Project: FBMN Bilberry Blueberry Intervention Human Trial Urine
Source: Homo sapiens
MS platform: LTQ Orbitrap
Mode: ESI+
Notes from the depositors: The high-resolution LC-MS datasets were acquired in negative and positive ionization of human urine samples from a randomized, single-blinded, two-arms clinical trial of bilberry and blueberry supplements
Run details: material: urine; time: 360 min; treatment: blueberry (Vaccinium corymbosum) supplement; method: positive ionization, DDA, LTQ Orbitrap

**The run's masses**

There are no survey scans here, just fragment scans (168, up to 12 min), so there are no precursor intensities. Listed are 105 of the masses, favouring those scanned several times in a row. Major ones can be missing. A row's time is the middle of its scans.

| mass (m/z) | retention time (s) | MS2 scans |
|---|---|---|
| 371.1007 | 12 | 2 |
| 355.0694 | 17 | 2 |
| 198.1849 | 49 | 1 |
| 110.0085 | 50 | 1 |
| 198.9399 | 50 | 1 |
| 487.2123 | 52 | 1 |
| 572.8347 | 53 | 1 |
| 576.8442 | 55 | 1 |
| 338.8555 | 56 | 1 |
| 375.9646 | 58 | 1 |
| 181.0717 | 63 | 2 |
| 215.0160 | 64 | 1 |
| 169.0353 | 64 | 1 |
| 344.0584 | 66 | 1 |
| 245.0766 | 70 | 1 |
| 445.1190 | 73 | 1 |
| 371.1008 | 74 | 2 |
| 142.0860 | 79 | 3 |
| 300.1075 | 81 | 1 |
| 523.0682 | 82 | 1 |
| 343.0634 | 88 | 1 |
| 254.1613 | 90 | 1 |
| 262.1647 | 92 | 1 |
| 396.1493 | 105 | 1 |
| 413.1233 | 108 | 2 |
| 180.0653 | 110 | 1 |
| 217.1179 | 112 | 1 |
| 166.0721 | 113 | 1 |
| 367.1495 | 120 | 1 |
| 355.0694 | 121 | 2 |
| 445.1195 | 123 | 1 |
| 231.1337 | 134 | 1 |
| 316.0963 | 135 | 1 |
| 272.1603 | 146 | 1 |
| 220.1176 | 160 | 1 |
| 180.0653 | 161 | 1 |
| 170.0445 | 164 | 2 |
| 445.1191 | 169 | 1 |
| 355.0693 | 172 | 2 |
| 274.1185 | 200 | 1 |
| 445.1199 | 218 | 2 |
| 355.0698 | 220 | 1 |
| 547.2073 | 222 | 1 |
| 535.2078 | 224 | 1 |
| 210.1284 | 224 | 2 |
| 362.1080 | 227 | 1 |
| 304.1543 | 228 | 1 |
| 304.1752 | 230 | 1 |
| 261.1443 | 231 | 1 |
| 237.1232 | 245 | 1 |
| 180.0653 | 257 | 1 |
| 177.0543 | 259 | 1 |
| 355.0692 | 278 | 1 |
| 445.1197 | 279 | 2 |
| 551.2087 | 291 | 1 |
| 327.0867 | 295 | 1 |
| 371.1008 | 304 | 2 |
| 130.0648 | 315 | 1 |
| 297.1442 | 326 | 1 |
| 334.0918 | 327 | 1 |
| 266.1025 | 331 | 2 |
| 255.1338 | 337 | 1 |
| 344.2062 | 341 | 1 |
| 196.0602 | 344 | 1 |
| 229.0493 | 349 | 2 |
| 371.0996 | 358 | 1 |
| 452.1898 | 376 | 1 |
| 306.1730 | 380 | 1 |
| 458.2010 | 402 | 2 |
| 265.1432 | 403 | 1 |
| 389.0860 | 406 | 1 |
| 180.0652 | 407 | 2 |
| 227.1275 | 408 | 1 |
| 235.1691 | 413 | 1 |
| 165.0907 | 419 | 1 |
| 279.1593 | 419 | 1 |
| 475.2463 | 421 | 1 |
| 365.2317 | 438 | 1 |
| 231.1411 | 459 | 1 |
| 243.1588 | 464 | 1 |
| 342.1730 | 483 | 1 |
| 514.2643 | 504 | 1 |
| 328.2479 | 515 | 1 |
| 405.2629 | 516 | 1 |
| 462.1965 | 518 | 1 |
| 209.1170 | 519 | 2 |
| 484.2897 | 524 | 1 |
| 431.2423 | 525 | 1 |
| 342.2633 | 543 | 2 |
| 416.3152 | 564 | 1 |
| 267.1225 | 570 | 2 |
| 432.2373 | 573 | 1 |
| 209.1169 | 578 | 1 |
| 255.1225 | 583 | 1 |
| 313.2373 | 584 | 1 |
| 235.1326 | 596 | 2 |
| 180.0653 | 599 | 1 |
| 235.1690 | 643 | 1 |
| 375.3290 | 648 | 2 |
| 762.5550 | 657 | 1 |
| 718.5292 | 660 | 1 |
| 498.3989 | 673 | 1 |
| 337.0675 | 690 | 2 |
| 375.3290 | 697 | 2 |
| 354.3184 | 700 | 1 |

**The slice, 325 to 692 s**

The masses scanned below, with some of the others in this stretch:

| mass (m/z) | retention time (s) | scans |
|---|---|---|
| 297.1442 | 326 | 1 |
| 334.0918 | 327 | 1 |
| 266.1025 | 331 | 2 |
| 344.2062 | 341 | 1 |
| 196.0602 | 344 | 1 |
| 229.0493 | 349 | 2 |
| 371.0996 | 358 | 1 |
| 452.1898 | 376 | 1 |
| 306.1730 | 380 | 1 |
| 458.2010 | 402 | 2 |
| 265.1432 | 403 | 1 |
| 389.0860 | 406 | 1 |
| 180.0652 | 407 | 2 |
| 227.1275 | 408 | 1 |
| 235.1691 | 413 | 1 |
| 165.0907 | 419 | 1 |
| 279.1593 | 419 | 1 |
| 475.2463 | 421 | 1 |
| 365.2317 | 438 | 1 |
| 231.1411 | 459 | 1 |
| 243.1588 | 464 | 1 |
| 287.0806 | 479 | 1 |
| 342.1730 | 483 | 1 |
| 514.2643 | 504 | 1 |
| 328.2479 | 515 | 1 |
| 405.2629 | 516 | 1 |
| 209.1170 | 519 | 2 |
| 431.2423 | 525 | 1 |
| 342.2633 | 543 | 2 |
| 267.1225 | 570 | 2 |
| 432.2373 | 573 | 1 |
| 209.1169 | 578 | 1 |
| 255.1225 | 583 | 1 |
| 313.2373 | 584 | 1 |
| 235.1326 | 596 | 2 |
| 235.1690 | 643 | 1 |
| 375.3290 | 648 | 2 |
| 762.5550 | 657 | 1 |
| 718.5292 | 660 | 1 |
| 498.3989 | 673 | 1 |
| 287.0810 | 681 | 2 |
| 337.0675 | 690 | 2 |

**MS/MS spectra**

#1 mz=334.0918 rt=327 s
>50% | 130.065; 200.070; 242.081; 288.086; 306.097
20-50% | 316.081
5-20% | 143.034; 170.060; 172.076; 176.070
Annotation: Ion formula C16H16NO7+; adduct and structure open. (p = 0.99).
Peak assignments: 130.065 C9H8N+; 170.060 C11H8NO+; 172.076 C11H10NO+; 176.070 C10H10NO2+; 200.070 C12H10NO2+; 242.081 C14H12NO3+ loss of C2H4O4; 288.086 C15H14NO5+ loss of CH2O2; 306.097 C15H16NO6+ loss of CO; 316.081 C16H14NO6+ loss of H2O

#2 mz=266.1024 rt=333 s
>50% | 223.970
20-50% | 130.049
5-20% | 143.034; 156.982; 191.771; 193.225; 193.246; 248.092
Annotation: Tentative composition C13H16NO5+. Some main peaks are unassigned, so the spectrum may be mixed.

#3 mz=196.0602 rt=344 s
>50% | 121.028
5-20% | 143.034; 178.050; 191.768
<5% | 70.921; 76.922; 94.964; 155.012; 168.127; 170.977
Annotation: C9H10NO4+; most likely C9H9NO4 as [M+H]+. No structure assigned. (p = 1.00).
Peak assignments: 121.028 C7H5O2+ loss of C2H5NO2; 178.050 C9H8NO3+ loss of H2O
Ranked candidates for C9H9NO4 [M+H]+: Salicyluric acid, O=C(O)CNC(=O)c1ccccc1O, p=0.16; m-Hydroxyhippuric acid, O=C(O)CNC(=O)c1cccc(O)c1, p=0.09; none of these, p=0.75

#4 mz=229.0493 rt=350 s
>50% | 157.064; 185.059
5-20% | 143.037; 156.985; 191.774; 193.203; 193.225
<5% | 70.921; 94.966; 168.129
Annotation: Precursor loses CO2 to 185.059. Tentative formulas, best first: C13H9O4+, score 0.81. The first would be C13H8O4 as [M+H]+. Assuming C13H9O4+: fragment formulas: 185.059 C12H9O2+, 157.064 C11H9O+. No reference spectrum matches.

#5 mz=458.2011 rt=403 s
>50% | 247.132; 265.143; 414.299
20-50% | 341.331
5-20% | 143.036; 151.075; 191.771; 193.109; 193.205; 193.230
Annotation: C21H32NO10+; most likely C21H28O10 as [M+NH4]+. No structure assigned. (p = 0.79).
Peak assignments: 151.075 C9H11O2+; 193.109 C11H15NO2+•; 247.132 C15H19O3+; 265.143 C15H21O4+

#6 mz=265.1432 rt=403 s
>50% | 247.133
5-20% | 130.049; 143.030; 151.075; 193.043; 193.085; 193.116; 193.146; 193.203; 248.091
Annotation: Ion formula C15H21O4+; adduct and structure open. (p = 0.99). Likely class: Benzopyrans. Possibly formed in the source.
Peak assignments: 151.075 C9H11O2+; 193.085 C11H13O3+ loss of C4H8O; 247.133 C15H19O3+ loss of H2O

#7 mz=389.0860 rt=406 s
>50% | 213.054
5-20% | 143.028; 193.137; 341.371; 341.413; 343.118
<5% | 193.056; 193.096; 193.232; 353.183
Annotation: Tentative composition C19H17O9+. (p = 0.58).
Peak assignments: 213.054 C13H9O3+

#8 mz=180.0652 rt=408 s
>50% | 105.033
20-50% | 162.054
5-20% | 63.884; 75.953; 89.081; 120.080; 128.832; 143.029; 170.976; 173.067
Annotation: C9H10NO3+; most likely C9H9NO3 as [M+H]+. No structure assigned. A better scan would help confirm this. (p = 0.89).
Peak assignments: 105.033 C7H5O+ loss of C2H5NO2; 162.054 C9H8NO2+ loss of H2O
Ranked candidates for C9H9NO3 [M+H]+: Hippuric acid, O=C(O)CNC(=O)c1ccccc1, p=0.39; O=C(O)CNC=C1C=CC=CC1=O, p=0.03; none of these, p=0.58

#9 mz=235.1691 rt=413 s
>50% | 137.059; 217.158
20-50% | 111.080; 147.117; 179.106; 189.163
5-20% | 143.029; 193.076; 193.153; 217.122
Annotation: C15H23O2+; most likely C15H22O2 as [M+H]+. No structure assigned. (p = 0.79).
Peak assignments: 111.080 C7H11O+; 137.059 C8H9O2+ loss of C7H14; 147.117 C11H15+ loss of C4H8O2; 179.106 C11H15O2+ loss of C4H8; 189.163 C14H21+ loss of CH2O2; 217.158 C15H21O+ loss of H2O
Ranked candidates for C15H22O2 [M+H]+: Valerenic acid, CC(=CC1CCC(C)C2CCC(C)=C12)C(=O)O, p=0.15; Sclerosporin, CC1=CC2C(CC1)C(C(=O)O)=CCC2C(C)C, p=0.04; C=C(C)C1CCC(C)C2CCC(C(=O)O)=CC12, p=0.03; none of these, p=0.78

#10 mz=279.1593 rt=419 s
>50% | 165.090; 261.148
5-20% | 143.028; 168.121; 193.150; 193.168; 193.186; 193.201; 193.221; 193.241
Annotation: Likely alpha-Cehc, Cc1c(C)c2c(c(C)c1O)CCC(C)(CCC(=O)O)O2 (C16H22O4, [M+H]+). (p = 0.81).
Peak assignments: 165.090 C10H13O2+; 261.148 C16H21O3+ loss of H2O
Ranked candidates for C16H22O4 [M+H]+: alpha-Cehc, Cc1c(C)c2c(c(C)c1O)CCC(C)(CCC(=O)O)O2, p=0.81; alpha-tocopheronolactone, Cc1c(C)c(O)c(CCC2(C)CCC(=O)O2)c(C)c1O, p=0.04; none of these, p=0.15

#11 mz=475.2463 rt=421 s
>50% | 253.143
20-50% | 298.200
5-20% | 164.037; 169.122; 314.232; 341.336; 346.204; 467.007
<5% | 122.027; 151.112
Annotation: Precursor loses C5H7NO3 to 346.204. Tentative formulas, best first: C22H39N2O7S+, score 0.12. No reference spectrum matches.

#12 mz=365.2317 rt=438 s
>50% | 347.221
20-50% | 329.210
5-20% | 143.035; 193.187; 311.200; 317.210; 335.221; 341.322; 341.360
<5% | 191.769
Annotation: [M+H]+ of C21H32O5; best candidate, uncertain: Tetrahydrocortisone, CC12CCC(O)CC1CCC1C2C(=O)CC2(C)C1CCC2(O)C(=O)CO. A better scan would help confirm this. (p = 0.53).
Peak assignments: 311.200 C21H27O2+ loss of 3 H2O; 317.210 C20H29O3+ loss of CH4O2; 329.210 C21H29O3+ loss of 2 H2O; 335.221 C20H31O4+ loss of CH2O; 347.221 C21H31O4+ loss of H2O
Ranked candidates for C21H32O5 [M+H]+: Tetrahydrocortisone, CC12CCC(O)CC1CCC1C2C(=O)CC2(C)C1CCC2(O)C(=O)CO, p=0.53; none of these, p=0.47

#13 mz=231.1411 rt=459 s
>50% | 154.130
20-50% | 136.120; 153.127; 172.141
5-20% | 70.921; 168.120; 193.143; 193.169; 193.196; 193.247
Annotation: Ion formula C12H23O2S+; adduct and structure open. A better scan would help confirm this. Some main peaks are unassigned, so the spectrum may be mixed.

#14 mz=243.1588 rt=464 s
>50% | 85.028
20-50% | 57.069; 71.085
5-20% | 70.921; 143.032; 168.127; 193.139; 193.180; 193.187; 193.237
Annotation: Tentative composition C13H23O4+. (p = 0.81).
Peak assignments: 57.069 C4H9+; 71.085 C5H11+; 85.028 C4H5O2+

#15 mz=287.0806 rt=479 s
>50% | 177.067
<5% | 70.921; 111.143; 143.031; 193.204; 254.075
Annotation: [M+H]+ of C9H20O6P2; best candidate, uncertain: CCC1(COP(C)(=O)OC)COP(C)(=O)OC1. A better scan would help confirm this. (p = 0.66).
Peak assignments: 177.067 C7H14O3P+
Ranked candidates for C9H20O6P2 [M+H]+: CCC1(COP(C)(=O)OC)COP(C)(=O)OC1, p=0.66; none of these, p=0.34

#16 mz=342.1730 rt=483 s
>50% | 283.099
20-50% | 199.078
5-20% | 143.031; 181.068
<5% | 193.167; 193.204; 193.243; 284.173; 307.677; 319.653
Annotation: Precursor loses C3H9N to 283.099. Tentative formulas, best first: C17H28NO4S+, score 0.37. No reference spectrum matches.

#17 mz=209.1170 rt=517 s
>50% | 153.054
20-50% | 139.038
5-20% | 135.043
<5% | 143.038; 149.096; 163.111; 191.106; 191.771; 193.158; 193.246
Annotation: C12H17O3+; most likely C12H16O3 as [M+H]+. No structure assigned. (p = 0.74).
Peak assignments: 135.043 C8H7O2+ loss of C4H10O; 139.038 C7H7O3+ loss of C5H10; 153.054 C8H9O3+ loss of C4H8

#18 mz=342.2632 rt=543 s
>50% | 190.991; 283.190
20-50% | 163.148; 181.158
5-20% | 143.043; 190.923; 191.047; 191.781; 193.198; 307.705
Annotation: Tentative composition C19H36NO4+. (p = 0.89).
Peak assignments: 163.148 C12H19+; 181.158 C12H21O+; 283.190 C16H27O4+ loss of C3H9N

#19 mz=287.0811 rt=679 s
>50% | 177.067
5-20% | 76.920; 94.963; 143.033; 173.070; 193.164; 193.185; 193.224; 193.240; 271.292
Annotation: [M+H]+ of C9H20O6P2; best candidate, uncertain: CCC1(COP(C)(=O)OC)COP(C)(=O)OC1. A better scan would help confirm this. (p = 0.51).
Peak assignments: 177.067 C7H14O3P+
Ranked candidates for C9H20O6P2 [M+H]+: CCC1(COP(C)(=O)OC)COP(C)(=O)OC1, p=0.51; none of these, p=0.49

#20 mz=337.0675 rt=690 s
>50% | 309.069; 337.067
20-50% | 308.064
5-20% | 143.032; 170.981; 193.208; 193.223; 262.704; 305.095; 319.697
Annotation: Tentative composition C17H14NaO6+.

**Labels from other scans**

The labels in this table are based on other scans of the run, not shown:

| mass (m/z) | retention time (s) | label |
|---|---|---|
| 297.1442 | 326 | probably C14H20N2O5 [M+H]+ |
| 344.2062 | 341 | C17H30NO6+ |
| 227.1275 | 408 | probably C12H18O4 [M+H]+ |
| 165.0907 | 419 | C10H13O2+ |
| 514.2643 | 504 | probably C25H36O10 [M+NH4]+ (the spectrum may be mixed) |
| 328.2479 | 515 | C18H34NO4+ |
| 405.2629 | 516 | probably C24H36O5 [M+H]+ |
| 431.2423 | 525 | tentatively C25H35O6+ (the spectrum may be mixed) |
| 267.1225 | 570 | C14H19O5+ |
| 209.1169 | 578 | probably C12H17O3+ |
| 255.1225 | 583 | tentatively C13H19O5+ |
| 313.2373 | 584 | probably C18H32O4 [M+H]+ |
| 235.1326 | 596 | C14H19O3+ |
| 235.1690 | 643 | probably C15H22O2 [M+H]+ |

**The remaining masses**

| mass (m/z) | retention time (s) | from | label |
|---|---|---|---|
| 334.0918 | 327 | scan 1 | C16H16NO7+ |
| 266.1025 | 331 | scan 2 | tentatively C13H16NO5+ (the spectrum may be mixed) |
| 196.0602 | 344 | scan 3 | probably C9H9NO4 [M+H]+ |
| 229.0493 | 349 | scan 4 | not assigned |
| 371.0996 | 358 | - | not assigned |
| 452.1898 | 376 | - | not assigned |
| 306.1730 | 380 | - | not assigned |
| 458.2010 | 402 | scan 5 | probably C21H28O10 [M+NH4]+ |
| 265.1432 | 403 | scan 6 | C15H21O4+ |
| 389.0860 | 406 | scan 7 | tentatively C19H17O9+ |
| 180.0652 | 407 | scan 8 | probably C9H9NO3 [M+H]+ |
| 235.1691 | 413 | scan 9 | probably C15H22O2 [M+H]+ |
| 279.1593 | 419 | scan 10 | likely alpha-Cehc, C16H22O4 [M+H]+ |
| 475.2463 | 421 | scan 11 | not assigned |
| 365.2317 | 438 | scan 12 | tentatively Tetrahydrocortisone, C21H32O5 [M+H]+ |
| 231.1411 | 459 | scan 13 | probably C12H23O2S+ (the spectrum may be mixed) |
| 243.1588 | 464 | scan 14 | tentatively C13H23O4+ |
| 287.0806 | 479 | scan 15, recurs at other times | tentatively CCC1(COP(C)(=O)OC)COP(C)(=O)OC1, C9H20O6P2 [M+H]+, usually a lab contaminant (perhaps background, or a peak's tail) |
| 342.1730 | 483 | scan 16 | not assigned |
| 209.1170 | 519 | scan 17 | probably C12H16O3 [M+H]+ |
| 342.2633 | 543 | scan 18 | tentatively C19H36NO4+ |
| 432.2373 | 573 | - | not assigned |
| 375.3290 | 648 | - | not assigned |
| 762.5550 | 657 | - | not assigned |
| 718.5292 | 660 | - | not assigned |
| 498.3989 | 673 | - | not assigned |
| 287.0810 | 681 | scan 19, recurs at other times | tentatively CCC1(COP(C)(=O)OC)COP(C)(=O)OC1, C9H20O6P2 [M+H]+, usually a lab contaminant (perhaps background, or a peak's tail) |
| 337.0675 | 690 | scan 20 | tentatively C17H14NaO6+ |